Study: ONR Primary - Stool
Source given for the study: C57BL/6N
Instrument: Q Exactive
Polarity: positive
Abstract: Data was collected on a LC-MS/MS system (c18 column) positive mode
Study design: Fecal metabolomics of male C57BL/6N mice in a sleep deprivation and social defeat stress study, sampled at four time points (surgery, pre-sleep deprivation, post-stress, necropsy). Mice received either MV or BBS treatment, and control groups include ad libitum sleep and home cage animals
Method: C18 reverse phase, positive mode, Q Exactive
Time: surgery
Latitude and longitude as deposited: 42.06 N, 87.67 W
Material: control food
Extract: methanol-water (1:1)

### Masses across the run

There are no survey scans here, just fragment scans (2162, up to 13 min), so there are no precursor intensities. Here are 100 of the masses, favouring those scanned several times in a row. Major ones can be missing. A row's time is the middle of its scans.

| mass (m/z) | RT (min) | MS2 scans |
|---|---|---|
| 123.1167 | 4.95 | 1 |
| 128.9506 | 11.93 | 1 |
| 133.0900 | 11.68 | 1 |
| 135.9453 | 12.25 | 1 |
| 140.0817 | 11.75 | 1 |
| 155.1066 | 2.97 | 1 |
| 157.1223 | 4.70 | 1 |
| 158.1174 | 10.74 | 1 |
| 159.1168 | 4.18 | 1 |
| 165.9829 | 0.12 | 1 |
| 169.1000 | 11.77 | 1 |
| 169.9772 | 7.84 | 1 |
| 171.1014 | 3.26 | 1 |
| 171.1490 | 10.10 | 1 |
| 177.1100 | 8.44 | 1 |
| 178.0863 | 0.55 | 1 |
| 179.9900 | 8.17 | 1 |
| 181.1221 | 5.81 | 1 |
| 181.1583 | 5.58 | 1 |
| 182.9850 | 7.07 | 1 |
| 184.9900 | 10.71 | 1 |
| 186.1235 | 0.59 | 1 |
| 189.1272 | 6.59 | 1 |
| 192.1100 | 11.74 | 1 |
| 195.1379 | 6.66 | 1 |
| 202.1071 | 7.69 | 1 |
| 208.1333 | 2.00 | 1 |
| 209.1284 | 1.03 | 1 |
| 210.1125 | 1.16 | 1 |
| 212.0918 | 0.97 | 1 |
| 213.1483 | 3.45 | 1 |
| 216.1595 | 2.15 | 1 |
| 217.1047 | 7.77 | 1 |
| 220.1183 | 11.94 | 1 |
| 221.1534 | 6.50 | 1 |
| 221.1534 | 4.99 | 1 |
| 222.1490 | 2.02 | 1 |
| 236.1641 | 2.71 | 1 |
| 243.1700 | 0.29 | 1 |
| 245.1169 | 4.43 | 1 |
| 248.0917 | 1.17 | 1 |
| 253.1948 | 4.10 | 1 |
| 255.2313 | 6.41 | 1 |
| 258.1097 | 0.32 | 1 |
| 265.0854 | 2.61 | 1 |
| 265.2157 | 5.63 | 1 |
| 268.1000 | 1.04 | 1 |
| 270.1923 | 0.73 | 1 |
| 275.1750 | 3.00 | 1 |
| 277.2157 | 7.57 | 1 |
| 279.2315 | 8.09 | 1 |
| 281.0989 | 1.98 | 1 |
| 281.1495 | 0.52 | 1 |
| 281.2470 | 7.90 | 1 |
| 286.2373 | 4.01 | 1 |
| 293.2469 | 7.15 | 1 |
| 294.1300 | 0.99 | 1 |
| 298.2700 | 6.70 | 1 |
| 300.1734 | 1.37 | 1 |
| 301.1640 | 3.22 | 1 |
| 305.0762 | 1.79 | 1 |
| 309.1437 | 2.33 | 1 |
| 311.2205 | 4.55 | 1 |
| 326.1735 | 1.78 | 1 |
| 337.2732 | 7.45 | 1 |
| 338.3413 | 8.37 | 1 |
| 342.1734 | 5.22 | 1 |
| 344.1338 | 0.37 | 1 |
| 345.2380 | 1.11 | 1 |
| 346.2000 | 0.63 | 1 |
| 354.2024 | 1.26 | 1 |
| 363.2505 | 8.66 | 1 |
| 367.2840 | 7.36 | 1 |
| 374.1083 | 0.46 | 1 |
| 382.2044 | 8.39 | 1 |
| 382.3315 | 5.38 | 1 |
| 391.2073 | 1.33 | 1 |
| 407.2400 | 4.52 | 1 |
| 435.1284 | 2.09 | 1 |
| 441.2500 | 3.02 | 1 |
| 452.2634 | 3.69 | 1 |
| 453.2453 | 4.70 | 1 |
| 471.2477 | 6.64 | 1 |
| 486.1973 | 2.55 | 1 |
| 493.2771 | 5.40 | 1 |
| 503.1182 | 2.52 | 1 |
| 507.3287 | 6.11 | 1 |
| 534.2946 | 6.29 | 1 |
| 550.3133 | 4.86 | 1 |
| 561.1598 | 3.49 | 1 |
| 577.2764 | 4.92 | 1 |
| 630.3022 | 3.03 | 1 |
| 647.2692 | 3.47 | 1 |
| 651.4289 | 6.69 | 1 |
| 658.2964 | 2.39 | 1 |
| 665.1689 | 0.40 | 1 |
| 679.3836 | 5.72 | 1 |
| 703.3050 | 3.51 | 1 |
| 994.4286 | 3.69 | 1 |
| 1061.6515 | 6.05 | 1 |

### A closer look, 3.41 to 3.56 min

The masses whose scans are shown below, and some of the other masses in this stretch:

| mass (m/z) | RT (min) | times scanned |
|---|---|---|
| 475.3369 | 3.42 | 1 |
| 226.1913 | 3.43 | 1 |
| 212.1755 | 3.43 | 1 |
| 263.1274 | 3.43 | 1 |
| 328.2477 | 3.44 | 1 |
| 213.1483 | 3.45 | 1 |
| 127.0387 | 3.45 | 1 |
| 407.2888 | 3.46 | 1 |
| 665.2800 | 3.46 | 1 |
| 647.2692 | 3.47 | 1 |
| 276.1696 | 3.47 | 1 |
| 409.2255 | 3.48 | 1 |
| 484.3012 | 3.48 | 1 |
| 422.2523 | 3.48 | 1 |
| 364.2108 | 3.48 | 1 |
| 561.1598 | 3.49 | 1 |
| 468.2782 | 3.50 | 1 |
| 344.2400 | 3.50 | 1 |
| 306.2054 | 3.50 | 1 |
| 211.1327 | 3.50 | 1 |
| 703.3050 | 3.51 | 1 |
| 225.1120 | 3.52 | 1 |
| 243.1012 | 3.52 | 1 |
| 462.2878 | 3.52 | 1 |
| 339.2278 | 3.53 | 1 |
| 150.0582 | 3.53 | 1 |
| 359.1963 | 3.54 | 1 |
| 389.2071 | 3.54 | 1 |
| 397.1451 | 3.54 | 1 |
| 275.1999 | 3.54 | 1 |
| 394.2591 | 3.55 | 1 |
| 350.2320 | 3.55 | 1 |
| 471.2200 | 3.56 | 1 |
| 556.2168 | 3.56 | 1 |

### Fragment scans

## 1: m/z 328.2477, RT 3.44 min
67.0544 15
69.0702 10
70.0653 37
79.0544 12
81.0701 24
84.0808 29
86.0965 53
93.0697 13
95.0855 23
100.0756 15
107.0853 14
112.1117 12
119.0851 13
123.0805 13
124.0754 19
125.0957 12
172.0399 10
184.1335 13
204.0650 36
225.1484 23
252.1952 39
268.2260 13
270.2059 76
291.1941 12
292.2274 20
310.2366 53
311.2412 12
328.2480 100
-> C18H34NO4+; most likely C18H33NO4 as [M+H]+. No structure assigned. Confidence 0.71.

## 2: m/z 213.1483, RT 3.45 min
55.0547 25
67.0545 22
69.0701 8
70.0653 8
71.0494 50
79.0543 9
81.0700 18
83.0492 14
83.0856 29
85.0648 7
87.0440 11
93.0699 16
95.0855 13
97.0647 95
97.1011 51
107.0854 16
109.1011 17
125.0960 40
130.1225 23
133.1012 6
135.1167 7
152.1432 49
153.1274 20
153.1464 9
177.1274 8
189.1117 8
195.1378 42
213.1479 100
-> Assigned ions: 97.1011 C7H13+, 97.0647 C6H9O+. Composition C12H21O3+; not identified further. Confidence 1.00.

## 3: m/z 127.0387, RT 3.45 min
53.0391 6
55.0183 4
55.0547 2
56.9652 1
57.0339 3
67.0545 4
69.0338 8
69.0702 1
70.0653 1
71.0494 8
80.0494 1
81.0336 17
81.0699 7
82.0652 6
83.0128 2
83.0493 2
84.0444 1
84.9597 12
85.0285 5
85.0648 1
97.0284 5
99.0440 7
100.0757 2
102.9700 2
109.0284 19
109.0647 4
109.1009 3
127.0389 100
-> Mass differences fit H2O to 109.0284, CO to 99.0440, CH2O2 to 81.0336, C2H2O3 to 53.0391. Composition C6H7O3+; not identified further. A better scan would help confirm this. Confidence 0.98.

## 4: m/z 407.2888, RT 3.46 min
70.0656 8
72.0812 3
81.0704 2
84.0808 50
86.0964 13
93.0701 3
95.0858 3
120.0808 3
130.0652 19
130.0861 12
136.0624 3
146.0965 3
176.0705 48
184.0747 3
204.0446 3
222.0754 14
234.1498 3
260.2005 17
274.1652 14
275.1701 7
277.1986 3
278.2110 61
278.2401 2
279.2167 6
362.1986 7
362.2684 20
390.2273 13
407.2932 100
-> Mass differences fit CH3NO to 362.2684. Small ions: 130.0861 C6H12NO2+, 130.0652 C9H8N+, 86.0964 C5H12N+, 84.0808 C5H10N+, 70.0656 C4H8N+. Possible markers: 130.0652 (indole methylene), 84.0808 (lysine or pipecolate immonium). Candidate ion formulas, none certain: C23H39N2O4+, score 0.20. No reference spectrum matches.

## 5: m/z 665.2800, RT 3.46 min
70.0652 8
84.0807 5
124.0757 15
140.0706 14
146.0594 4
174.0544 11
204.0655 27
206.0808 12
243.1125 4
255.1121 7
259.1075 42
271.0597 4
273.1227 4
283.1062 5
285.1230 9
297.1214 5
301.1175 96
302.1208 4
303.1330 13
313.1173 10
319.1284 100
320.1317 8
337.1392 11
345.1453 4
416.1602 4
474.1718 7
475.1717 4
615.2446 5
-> Tentative composition C34H41N4O10+. A better scan would help confirm this. Confidence 0.70.

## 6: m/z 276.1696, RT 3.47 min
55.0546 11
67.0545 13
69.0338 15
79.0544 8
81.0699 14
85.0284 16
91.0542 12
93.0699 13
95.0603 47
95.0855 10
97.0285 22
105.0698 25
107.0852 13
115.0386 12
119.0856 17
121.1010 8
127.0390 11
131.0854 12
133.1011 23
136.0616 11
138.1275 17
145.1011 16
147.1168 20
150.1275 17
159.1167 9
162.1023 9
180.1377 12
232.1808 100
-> Mass differences fit CO2 to 232.1808. Tentative composition C15H22N3O2+. A better scan would help confirm this. Confidence 0.89.
Ranked candidates for C15H21N3O2 [M+H]+: CCCCCc1cccn1C(Cc1cnc[nH]1)C(=O)O (in silico) 10%; not listed 90%

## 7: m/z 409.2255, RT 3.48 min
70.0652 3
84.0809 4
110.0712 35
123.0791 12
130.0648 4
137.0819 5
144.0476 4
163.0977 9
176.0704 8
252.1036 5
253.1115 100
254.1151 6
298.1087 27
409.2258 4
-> Small ions: 163.0977 C8H11N4+, 137.0819 C6H9N4+, 110.0712 C5H8N3+. Possible markers: 110.0712 (histidine immonium). No confident formula. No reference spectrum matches.

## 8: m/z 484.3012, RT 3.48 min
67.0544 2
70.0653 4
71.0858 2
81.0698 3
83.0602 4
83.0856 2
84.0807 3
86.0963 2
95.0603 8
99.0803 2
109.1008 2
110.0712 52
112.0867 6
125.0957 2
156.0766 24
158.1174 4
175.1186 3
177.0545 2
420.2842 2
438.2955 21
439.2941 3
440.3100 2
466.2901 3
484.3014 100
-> Fragment formulas: 438.2955 C23H40N3O5+, 156.0766 C6H10N3O2+, 110.0712 C5H8N3+. C24H42N3O7+; most likely C24H41N3O7 as [M+H]+. No structure assigned. Confidence 0.81. Class: Carboxylic acids and derivatives.

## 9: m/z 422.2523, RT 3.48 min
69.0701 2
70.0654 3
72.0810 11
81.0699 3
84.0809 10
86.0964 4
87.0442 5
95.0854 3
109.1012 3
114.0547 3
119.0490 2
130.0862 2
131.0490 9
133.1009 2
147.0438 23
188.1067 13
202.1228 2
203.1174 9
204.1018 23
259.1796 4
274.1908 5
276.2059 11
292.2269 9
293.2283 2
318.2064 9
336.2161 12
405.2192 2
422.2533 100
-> Small ions: 109.1012 C8H13+, 87.0442 C4H7O2+, 86.0964 C5H12N+, 84.0809 C5H10N+, 72.0810 C4H10N+. Possible markers: 86.0964 (leucine or isoleucine immonium), 84.0809 (lysine or pipecolate immonium). No confident formula. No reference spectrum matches.

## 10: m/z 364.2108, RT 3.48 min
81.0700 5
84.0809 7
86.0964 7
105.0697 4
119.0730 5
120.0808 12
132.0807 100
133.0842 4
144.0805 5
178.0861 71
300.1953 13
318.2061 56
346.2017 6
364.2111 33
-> Fragment formulas: 318.2061 C19H28NO3+, 300.1953 C19H26NO2+, 178.0861 C10H12NO2+, 132.0807 C9H10N+, 120.0808 C8H10N+, 84.0809 C5H10N+. C20H30NO5+; most likely C20H29NO5 as [M+H]+. No structure assigned. Confidence 0.76.

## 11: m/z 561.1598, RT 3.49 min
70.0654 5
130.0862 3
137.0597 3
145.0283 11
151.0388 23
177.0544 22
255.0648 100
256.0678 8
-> Tentative composition C27H29O13+. Confidence 0.76.

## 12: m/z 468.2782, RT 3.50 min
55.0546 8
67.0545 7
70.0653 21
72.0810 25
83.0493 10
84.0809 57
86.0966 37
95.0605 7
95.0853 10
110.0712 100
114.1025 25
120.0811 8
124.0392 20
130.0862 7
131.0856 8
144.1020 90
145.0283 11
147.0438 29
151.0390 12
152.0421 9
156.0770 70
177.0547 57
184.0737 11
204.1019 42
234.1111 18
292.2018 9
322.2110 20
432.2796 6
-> Small ions: 156.0770 C6H10N3O2+, 144.1020 C7H14NO2+, 110.0712 C5H8N3+, 86.0966 C5H12N+, 84.0809 C5H10N+. Possible markers: 110.0712 (histidine immonium), 84.0809 (lysine or pipecolate immonium). No confident formula. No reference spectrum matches.

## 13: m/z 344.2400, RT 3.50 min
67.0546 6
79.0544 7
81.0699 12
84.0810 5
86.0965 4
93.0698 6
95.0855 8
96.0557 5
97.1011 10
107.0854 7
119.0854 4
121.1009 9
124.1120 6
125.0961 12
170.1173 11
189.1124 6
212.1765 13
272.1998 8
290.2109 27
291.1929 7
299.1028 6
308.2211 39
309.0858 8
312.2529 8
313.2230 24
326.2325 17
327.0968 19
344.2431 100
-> Tentative composition C18H34NO5+. Confidence 0.79.

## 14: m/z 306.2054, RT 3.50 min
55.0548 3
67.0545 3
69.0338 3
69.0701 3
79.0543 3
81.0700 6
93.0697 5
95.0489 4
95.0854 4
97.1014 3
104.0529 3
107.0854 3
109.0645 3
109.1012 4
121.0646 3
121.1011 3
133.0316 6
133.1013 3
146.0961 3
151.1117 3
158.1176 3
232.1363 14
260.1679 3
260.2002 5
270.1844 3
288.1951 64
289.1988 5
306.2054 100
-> Peaks explained: 288.1951 C18H26NO2+, 260.2002 C17H26NO+, 93.0697 C7H9+, 81.0700 C6H9+. Composition C18H28NO3+; not identified further. Confidence 0.98.
Ranked candidates for C18H27NO3 [M+H]+: CCCCCC(O)C=CCNC(Cc1ccccc1)C(=O)O 6%; Preubetain E, CN1C(CCCCCC(=O)O)CC(O)C1Cc1ccccc1 5%; CC(CCC(=O)O)C1CCC2C3CCC(=O)NC3=CCC12C 4%; not listed 85%

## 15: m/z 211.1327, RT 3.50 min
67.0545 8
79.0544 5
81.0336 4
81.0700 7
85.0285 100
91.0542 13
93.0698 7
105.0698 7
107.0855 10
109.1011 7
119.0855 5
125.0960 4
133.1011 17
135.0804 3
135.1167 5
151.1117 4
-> Assigned ions: 133.1011 C10H13+, 107.0855 C8H11+, 91.0542 C7H7+, 85.0285 C4H5O2+. Composition C12H19O3+; not identified further. Confidence 0.99.

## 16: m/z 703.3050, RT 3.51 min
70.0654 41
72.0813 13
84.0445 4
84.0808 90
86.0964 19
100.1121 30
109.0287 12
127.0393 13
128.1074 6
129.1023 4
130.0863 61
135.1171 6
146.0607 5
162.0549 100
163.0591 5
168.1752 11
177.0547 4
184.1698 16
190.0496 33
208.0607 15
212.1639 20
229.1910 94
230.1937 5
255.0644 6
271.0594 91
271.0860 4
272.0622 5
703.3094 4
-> Small ions: 130.0863 C6H12NO2+, 100.1121 C6H14N+, 86.0964 C5H12N+, 84.0808 C5H10N+, 70.0654 C4H8N+. Possible markers: 86.0964 (leucine or isoleucine immonium), 84.0808 (lysine or pipecolate immonium), 70.0654 (proline immonium). No confident formula. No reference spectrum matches.

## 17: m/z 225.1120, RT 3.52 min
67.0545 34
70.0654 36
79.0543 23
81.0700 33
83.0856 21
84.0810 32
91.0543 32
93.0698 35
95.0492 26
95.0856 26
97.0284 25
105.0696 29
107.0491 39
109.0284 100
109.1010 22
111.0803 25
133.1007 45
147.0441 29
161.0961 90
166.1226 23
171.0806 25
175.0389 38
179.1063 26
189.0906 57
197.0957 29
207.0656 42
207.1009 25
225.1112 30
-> Mass differences fit 2 H2O to 189.0906, CH2O2 to 179.1063, CH2O2 + H2O to 161.0961, C5H8O4 to 93.0698. Small ions: 133.1007 C10H13+, 109.0284 C6H5O2+, 107.0491 C7H7O+, 93.0698 C7H9+, 70.0654 C4H8N+. Possible markers: 70.0654 (proline immonium). No confident formula. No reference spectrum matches.

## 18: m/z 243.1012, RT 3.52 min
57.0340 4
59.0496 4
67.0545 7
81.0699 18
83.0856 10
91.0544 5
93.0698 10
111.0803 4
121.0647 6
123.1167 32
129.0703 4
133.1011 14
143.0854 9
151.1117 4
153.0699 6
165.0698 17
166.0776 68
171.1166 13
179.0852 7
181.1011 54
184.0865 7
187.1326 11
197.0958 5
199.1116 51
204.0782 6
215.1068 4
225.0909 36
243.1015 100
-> Fragment formulas: 225.0909 C15H13O2+, 199.1116 C14H15O+, 181.1011 C14H13+, 81.0699 C6H9+. Composition C15H15O3+; not identified further. Confidence 1.00. Class: Benzene and substituted derivatives.

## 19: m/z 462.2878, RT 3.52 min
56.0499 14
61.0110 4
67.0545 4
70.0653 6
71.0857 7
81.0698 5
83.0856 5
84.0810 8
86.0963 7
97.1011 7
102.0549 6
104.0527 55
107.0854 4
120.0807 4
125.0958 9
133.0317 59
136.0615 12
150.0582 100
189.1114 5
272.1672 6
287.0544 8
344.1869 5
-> Tentative composition C23H44NO6S+. Confidence 0.72.

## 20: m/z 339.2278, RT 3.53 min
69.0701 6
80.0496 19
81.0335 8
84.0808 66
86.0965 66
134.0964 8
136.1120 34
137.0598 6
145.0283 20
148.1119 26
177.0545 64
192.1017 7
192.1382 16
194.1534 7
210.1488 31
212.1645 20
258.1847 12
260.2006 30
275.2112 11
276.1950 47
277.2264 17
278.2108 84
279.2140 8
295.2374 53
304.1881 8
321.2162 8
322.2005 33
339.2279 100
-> Fragments: 295.2374 C17H31N2O2+, 278.2108 C17H28NO2+, 276.1950 C17H26NO2+, 177.0545 C10H9O3+, 86.0965 C5H12N+, 84.0808 C5H10N+. Tentative composition C18H31N2O4+. Confidence 0.90.

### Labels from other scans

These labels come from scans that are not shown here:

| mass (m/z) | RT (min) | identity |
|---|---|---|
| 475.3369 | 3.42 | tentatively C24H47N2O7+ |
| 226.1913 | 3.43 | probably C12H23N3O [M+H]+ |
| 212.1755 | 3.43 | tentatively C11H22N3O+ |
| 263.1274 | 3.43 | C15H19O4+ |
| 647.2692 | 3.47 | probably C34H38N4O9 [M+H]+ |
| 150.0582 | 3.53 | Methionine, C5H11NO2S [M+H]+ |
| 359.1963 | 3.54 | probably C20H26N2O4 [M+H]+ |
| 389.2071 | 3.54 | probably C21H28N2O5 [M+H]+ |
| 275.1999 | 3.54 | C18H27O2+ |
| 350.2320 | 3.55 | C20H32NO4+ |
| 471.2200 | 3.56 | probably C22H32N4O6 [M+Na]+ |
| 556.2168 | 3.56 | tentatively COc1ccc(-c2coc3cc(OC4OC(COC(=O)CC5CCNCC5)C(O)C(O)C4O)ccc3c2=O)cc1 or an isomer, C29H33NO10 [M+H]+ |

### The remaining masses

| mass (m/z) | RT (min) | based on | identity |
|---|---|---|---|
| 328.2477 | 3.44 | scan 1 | probably C18H33NO4 [M+H]+ |
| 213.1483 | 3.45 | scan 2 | C12H21O3+ |
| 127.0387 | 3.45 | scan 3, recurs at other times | probably C6H7O3+ (perhaps background, or a peak's tail) |
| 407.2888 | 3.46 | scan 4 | no label |
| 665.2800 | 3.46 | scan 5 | tentatively C34H41N4O10+ |
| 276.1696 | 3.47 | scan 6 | tentatively C15H22N3O2+ |
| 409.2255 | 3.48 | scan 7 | no label |
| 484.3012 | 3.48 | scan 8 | probably C24H41N3O7 [M+H]+ |
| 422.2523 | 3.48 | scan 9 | no label |
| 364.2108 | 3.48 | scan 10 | probably C20H29NO5 [M+H]+ |
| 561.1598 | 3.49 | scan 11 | tentatively C27H29O13+ |
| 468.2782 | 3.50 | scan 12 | no label |
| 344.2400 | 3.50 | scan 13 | tentatively C18H34NO5+ |
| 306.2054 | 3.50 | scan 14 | C18H28NO3+ |
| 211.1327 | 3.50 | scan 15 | C12H19O3+ |
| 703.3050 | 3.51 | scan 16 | no label |
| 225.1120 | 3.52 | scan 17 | no label |
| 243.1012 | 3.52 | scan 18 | C15H15O3+ |
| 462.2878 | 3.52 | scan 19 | tentatively C23H44NO6S+ |
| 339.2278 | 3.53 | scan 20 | tentatively C18H31N2O4+ |
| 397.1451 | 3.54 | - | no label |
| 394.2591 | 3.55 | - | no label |